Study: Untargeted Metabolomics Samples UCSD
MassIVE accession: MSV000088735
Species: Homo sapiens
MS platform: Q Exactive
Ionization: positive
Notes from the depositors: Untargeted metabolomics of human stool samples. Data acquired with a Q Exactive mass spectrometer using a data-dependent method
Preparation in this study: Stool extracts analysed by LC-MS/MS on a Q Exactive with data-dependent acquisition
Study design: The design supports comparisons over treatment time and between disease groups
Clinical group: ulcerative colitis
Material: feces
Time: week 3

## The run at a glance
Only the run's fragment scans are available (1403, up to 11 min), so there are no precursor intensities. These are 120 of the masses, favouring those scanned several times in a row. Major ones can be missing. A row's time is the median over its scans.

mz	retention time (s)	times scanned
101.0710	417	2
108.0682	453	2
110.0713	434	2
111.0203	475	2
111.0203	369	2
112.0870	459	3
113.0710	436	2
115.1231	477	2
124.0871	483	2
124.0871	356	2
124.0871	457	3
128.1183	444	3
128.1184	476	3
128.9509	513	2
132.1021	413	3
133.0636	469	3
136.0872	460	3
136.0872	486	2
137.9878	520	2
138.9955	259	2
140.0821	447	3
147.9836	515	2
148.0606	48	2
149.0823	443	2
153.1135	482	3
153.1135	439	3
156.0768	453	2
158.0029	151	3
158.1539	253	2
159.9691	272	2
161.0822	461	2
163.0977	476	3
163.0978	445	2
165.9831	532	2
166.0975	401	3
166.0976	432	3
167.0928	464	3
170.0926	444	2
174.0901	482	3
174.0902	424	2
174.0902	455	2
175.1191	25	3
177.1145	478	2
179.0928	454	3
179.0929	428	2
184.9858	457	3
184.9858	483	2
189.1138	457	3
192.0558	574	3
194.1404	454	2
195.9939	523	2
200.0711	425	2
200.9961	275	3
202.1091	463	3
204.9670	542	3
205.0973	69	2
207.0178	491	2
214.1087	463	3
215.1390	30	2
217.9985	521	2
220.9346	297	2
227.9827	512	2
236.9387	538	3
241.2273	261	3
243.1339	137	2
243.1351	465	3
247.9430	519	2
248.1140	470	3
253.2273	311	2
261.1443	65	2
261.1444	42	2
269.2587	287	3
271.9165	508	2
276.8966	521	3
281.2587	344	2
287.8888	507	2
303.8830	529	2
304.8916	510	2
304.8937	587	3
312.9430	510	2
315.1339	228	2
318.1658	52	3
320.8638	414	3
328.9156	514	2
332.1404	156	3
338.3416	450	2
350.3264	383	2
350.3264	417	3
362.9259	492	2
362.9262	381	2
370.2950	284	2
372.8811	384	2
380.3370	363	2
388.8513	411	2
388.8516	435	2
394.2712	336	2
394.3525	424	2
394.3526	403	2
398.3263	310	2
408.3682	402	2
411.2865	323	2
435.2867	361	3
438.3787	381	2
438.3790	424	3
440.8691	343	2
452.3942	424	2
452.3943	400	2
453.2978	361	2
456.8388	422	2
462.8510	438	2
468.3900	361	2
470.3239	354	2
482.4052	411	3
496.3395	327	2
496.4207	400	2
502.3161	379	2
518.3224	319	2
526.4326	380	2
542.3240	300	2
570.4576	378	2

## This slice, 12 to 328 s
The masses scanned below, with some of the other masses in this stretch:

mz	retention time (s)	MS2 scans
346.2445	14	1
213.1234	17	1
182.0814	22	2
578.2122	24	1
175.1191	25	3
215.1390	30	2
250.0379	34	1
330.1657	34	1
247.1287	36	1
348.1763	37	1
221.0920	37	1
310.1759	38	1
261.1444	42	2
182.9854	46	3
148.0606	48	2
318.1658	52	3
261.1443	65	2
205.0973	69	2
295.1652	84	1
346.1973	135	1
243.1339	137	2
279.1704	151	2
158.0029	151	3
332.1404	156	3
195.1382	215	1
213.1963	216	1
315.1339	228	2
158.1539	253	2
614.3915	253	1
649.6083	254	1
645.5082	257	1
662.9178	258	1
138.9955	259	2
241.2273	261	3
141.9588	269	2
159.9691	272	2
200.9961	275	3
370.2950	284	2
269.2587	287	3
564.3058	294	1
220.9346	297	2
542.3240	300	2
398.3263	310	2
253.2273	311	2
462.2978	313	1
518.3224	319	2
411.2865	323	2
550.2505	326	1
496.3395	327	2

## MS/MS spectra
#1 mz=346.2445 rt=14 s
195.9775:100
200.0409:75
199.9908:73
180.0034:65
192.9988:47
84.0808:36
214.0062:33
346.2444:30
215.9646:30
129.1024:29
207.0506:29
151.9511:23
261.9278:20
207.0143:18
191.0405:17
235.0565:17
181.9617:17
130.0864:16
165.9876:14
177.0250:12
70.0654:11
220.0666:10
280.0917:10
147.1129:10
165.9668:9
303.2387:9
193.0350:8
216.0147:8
Fragments with one fitting formula: 147.1129 C6H15N2O2+, 130.0864 C6H12NO2+, 129.1024 C6H13N2O+, 84.0808 C5H10N+, 70.0654 C4H8N+. Often a marker: 84.0808 (lysine or pipecolate immonium); isomers are possible.

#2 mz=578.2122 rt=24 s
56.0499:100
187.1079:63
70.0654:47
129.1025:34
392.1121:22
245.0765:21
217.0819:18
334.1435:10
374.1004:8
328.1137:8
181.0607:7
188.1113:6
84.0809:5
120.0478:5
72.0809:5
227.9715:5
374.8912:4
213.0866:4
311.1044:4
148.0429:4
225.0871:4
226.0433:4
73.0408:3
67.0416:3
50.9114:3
Fragments with one fitting formula: 129.1025 C6H13N2O+, 84.0809 C5H10N+, 70.0654 C4H8N+, 56.0499 C3H6N+. Often a marker: 70.0654 (proline immonium); isomers are possible.

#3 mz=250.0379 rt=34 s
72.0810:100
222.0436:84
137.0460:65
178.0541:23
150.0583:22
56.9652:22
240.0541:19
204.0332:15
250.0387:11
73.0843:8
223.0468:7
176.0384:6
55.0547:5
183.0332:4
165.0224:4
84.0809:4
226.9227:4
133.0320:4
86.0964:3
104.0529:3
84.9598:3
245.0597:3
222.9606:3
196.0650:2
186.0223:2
Tentative composition C8H12NO6S+. This ion alone may not settle the call.
Peaks:
- 250.0387: C8H12NO6S+ precursor
- 222.0436: C7H12NO5S+ loss of CO
- 204.0332: C7H10NO4S+ loss of CH2O2
- 183.0332: C5H11O5S+ loss of C3HNO
- 178.0541: C6H12NO3S+ loss of C2O3
- 176.0384: C6H10NO3S+ loss of C2H2O3
- 165.0224: C5H9O4S+ loss of C3H3NO2
- 150.0583: C5H12NO2S+ loss of C3O4
- 84.0809: C5H10N+
- 72.0810: C4H10N+
- 55.0547: C4H7+

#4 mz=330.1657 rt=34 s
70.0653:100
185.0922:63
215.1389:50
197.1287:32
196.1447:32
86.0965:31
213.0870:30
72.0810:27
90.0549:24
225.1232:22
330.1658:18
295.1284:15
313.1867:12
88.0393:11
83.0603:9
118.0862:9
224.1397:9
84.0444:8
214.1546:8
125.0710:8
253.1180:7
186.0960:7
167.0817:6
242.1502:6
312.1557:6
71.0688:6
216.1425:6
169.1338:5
Tentatively Asp-Pro-Val, CC(C)C(NC(=O)C1CCCN1C(=O)C(N)CC(=O)O)C(=O)O or a related isomer (C14H23N3O6, [M+H]+). Class: Carboxylic acids and derivatives.
Peaks:
- 330.1658: C14H24N3O6+ precursor
- 312.1557: C14H22N3O5+ loss of H2O
- 295.1284: C14H19N2O5+ loss of H2O + NH3
- 253.1180: C12H17N2O4+ loss of C2H7NO2
- 242.1502: C11H20N3O3+ loss of C3H4O3
- 225.1232: C11H17N2O3+
- 224.1397: C11H18N3O2+
- 215.1389: C10H19N2O3+
- 214.1546: C10H20N3O2+
- 213.0870: C9H13N2O4+
- 197.1287: C10H17N2O2+
- 196.1447: C10H18N3O+
- 185.0922: C8H13N2O3+
- 169.1338: C9H17N2O+
- 167.0817: C8H11N2O2+
- 125.0710: C6H9N2O+
- 118.0862: C5H12NO2+
- 90.0549: C3H8NO2+
- 88.0393: C3H6NO2+
- 86.0965: C5H12N+
- 84.0444: C4H6NO+
- 83.0603: C4H7N2+
- 72.0810: C4H10N+
- 70.0653: C4H8N+

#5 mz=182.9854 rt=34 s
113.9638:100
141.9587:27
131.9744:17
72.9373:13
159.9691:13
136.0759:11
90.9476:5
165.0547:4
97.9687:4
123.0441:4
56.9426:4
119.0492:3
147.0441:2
Likely inorganic or metal-containing ion.

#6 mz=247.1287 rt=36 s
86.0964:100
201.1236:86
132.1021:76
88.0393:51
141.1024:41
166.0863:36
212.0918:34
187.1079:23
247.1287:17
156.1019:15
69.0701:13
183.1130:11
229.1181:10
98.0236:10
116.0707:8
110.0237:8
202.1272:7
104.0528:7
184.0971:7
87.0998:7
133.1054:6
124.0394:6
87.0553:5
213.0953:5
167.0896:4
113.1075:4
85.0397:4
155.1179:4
Likely formula C10H18N2O5 ([M+H]+, ion C10H19N2O5+). Class: Carboxylic acids and derivatives.
Peaks:
- 247.1287: C10H19N2O5+ precursor
- 229.1181: C10H17N2O4+ loss of H2O
- 212.0918: C10H14NO4+ loss of H2O + NH3
- 201.1236: C9H17N2O3+ loss of CH2O2
- 187.1079: C8H15N2O3+ loss of C2H4O2
- 184.0971: C9H14NO3+ loss of CH5NO2
- 183.1130: C9H15N2O2+ loss of CH2O2 + H2O
- 166.0863: C9H12NO2+
- 156.1019: C8H14NO2+ loss of C2H5NO3
- 155.1179: C8H15N2O+ loss of C2H4O4
- 141.1024: C7H13N2O+
- 132.1021: C6H14NO2+
- 124.0394: C6H6NO2+
- 116.0707: C5H10NO2+
- 113.1075: C6H13N2+
- 110.0237: C5H4NO2+
- 98.0236: C4H4NO2+
- 88.0393: C3H6NO2+
- 87.0553: C3H7N2O+
- 86.0964: C5H12N+
- 85.0397: C3H5N2O+
- 69.0701: C5H9+

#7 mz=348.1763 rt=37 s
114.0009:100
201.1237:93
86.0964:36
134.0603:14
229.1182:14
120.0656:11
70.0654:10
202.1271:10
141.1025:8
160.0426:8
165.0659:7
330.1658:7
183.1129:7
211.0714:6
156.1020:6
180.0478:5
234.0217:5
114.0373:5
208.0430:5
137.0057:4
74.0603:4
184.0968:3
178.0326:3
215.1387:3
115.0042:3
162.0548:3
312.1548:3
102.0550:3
Likely formula C14H25N3O7 ([M+H]+, ion C14H26N3O7+). Class: Polypeptides.
Ranked candidates for C14H25N3O7 [M+H]+:
- Asp-Leu-Thr, CC(C)CC(NC(=O)C(N)CC(=O)O)C(=O)NC(C(=O)O)C(C)O (11%)
- Asp-Ile-Thr, CCC(C)C(NC(=O)C(N)CC(=O)O)C(=O)NC(C(=O)O)C(C)O (4%)
- not listed (85%)
Peaks:
- 330.1658: C14H24N3O6+ loss of H2O
- 229.1182: C10H17N2O4+
- 201.1237: C9H17N2O3+
- 183.1129: C9H15N2O2+
- 165.0659: C8H9N2O2+
- 156.1020: C8H14NO2+
- 141.1025: C7H13N2O+
- 134.0603: C8H8NO+
- 120.0656: C4H10NO3+
- 86.0964: C5H12N+
- 70.0654: C4H8N+

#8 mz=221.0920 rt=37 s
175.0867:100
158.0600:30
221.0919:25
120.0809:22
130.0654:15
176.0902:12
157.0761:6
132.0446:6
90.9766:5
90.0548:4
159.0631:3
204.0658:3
[M+H]+ of C11H12N2O3; best candidate, uncertain: Oxindolylalanine, NC(CC1C(=O)Nc2ccccc21)C(=O)O.
Ranked candidates for C11H12N2O3 [M+H]+:
- Oxindolylalanine, NC(CC1C(=O)Nc2ccccc21)C(=O)O (63%)
- O=C(O)C1CC2c3ccccc3NOC2N1 (4%)
- 2-(3-amino-2-oxo-3,4-dihydro-1H-quinolin-4-yl)acetic acid, NC1C(=O)Nc2ccccc2C1CC(=O)O (4%)
- O=C(O)C1CC2(O)c3ccccc3NC2N1 (3%)
- not listed (26%)
Peaks:
- 221.0919: C11H13N2O3+ precursor
- 175.0867: C10H11N2O+ loss of CH2O2
- 158.0600: C10H8NO+ loss of CH5NO2
- 157.0761: C10H9N2+ loss of CH2O2 + H2O
- 132.0446: C8H6NO+ loss of C3H7NO2
- 130.0654: C9H8N+ loss of C2H5NO3
- 120.0809: C8H10N+
- 90.0548: C3H8NO2+

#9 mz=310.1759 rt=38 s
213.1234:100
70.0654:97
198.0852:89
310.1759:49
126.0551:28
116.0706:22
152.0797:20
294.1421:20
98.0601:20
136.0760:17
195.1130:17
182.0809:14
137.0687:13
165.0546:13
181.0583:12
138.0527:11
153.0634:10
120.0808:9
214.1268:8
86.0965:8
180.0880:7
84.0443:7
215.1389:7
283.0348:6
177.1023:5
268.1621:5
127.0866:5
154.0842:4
Tentatively Pro-Pro-Pro, O=C(O)C1CCCN1C(=O)C1CCCN1C(=O)C1CCCN1 or a related isomer (C15H23N3O4, [M+H]+). Class: Polypeptides. This scan alone may not settle the call.
Peaks:
- 310.1759: C15H24N3O4+ precursor
- 215.1389: C10H19N2O3+ loss of C5H5NO
- 213.1234: C10H17N2O3+ loss of C5H7NO
- 195.1130: C10H15N2O2+
- 182.0809: C9H12NO3+
- 177.1023: C10H13N2O+
- 165.0546: C9H9O3+
- 136.0760: C8H10NO+
- 127.0866: C6H11N2O+
- 126.0551: C6H8NO2+
- 120.0808: C8H10N+
- 116.0706: C5H10NO2+
- 98.0601: C5H8NO+
- 86.0965: C5H12N+
- 84.0443: C4H6NO+
- 70.0654: C4H8N+

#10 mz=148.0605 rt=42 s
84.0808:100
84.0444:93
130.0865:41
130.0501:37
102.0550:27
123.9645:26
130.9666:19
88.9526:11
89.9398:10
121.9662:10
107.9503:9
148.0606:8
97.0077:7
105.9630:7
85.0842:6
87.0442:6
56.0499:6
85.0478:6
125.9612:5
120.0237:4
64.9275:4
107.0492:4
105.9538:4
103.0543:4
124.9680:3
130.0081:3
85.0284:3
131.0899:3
C5H9NO4, seen as [M+H]+; assigned to glutamic acid, NC(CCC(=O)O)C(=O)O.

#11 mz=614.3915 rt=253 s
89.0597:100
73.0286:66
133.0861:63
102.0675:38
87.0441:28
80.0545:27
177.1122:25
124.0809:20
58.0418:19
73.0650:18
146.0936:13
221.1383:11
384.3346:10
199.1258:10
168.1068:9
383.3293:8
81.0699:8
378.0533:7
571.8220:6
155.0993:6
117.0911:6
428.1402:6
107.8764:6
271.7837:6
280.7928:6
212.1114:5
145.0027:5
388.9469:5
Fragments with one fitting formula: 133.0861 C6H13O3+, 117.0911 C6H13O2+, 89.0597 C4H9O2+, 87.0441 C4H7O2+, 81.0699 C6H9+, 73.0650 C4H9O+, 73.0286 C3H5O2+. Often a marker: 133.0861 (polyethylene glycol unit), 89.0597 (polyethylene glycol unit); isomers are possible.

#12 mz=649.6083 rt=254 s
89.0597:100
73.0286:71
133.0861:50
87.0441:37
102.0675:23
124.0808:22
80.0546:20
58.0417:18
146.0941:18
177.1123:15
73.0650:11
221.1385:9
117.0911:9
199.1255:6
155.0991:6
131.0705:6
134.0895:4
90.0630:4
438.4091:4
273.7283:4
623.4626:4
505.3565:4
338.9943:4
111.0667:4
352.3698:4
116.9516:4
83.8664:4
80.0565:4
Fragments with one fitting formula: 133.0861 C6H13O3+, 131.0705 C6H11O3+, 117.0911 C6H13O2+, 89.0597 C4H9O2+, 87.0441 C4H7O2+, 73.0650 C4H9O+, 73.0286 C3H5O2+. Often a marker: 133.0861 (polyethylene glycol unit), 89.0597 (polyethylene glycol unit); isomers are possible.

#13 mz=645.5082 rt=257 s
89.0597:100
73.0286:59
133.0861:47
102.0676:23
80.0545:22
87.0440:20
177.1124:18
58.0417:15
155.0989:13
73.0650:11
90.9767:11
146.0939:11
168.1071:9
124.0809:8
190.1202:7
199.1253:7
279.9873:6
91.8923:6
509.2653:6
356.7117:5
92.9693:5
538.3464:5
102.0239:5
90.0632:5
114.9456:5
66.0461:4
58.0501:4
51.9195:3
Tentative composition C40H69O6+.
Peaks:
- 87.0440: C4H7O2+
- 73.0650: C4H9O+
- 73.0286: C3H5O2+

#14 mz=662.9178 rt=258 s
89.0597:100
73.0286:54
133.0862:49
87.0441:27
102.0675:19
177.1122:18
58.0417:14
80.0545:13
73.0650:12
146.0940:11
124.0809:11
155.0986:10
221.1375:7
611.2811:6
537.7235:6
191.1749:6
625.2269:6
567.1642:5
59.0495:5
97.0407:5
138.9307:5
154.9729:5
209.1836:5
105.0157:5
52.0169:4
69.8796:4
Fragments with one fitting formula: 133.0862 C6H13O3+, 89.0597 C4H9O2+, 87.0441 C4H7O2+, 73.0650 C4H9O+, 73.0286 C3H5O2+, 59.0495 C3H7O+. Often a marker: 133.0862 (polyethylene glycol unit), 89.0597 (polyethylene glycol unit); isomers are possible.

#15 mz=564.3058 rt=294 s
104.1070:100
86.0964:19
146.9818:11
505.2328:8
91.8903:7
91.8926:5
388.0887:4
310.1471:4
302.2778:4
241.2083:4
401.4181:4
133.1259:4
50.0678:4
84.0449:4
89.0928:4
Probably LPC 20:5, C28H48NO7P, as [M+Na]+. This ion alone may not settle the call.
Peaks:
- 505.2328: C25H39NaO7P+ loss of C3H9N
- 146.9818: C2H5NaO4P+
- 104.1070: C5H14NO+
- 86.0964: C5H12N+

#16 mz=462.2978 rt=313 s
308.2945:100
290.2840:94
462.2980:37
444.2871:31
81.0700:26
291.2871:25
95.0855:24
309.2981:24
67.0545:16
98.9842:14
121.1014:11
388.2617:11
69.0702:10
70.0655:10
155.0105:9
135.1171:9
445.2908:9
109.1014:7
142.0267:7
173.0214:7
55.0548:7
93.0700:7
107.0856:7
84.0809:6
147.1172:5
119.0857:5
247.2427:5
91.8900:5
Probably LPE O-18:3, C23H44NO6P, as [M+H]+.
Peaks:
- 462.2980: C23H45NO6P+ precursor
- 444.2871: C23H43NO5P+ loss of H2O
- 388.2617: C20H39NO4P+ loss of C3H6O2
- 308.2945: C20H38NO+
- 290.2840: C20H36N+
- 247.2427: C18H31+
- 173.0214: C3H10O6P+
- 155.0105: C3H8O5P+
- 147.1172: C11H15+
- 142.0267: C2H9NO4P+
- 135.1171: C10H15+
- 121.1014: C9H13+
- 119.0857: C9H11+
- 109.1014: C8H13+
- 107.0856: C8H11+
- 98.9842: H4O4P+
- 95.0855: C7H11+
- 93.0700: C7H9+
- 84.0809: C5H10N+
- 81.0700: C6H9+
- 70.0655: C4H8N+
- 69.0702: C5H9+
- 67.0545: C5H7+
- 55.0548: C4H7+

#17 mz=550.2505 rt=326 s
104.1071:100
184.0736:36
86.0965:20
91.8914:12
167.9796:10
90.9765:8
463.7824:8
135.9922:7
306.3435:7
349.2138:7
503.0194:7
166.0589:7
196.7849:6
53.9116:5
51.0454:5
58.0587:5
Fragments with one fitting formula: 104.1071 C5H14NO+, 86.0965 C5H12N+. Often a marker: 104.1071 (choline); isomers are possible.

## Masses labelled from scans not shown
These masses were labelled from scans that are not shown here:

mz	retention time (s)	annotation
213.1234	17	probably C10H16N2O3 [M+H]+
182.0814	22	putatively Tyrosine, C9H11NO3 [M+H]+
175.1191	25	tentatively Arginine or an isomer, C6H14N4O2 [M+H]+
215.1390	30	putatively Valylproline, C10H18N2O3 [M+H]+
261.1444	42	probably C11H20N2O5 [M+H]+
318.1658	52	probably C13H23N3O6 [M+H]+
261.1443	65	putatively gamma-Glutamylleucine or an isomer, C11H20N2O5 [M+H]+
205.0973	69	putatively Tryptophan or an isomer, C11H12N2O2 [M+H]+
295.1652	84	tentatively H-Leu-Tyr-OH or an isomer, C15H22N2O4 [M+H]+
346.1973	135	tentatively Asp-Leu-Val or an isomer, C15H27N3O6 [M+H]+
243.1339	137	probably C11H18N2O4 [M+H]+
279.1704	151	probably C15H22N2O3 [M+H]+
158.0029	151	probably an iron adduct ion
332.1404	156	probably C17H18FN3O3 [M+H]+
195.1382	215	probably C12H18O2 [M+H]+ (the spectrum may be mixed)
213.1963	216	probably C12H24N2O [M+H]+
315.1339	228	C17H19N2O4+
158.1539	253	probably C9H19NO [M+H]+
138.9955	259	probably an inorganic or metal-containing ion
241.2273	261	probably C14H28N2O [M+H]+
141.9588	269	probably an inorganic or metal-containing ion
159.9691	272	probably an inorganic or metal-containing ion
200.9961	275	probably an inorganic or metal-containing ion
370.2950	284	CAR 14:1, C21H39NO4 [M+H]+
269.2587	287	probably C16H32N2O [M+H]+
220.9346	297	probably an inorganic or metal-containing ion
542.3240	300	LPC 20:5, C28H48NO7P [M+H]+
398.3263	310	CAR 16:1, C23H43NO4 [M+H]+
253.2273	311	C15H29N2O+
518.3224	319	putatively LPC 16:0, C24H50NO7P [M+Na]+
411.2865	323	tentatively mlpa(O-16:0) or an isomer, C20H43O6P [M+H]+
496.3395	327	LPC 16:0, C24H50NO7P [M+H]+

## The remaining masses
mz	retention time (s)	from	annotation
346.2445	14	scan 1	unlabelled
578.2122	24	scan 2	unlabelled
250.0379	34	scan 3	tentatively C8H12NO6S+
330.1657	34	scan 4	tentatively Asp-Pro-Val or an isomer, C14H23N3O6 [M+H]+
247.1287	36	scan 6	probably C10H18N2O5 [M+H]+
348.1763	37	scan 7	probably C14H25N3O7 [M+H]+
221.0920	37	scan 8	tentatively Oxindolylalanine, C11H12N2O3 [M+H]+
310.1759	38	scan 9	tentatively Pro-Pro-Pro or an isomer, C15H23N3O4 [M+H]+
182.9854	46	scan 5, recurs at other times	probably an inorganic or metal-containing ion (perhaps background, or a peak's tail)
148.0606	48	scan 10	likely glutamic acid, C5H9NO4 [M+H]+
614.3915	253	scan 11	unlabelled
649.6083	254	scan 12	unlabelled
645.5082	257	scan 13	tentatively C40H69O6+
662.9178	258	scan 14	unlabelled
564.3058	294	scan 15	likely LPC 20:5, C28H48NO7P [M+Na]+
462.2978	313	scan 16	likely LPE O-18:3, C23H44NO6P [M+H]+
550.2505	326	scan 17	unlabelled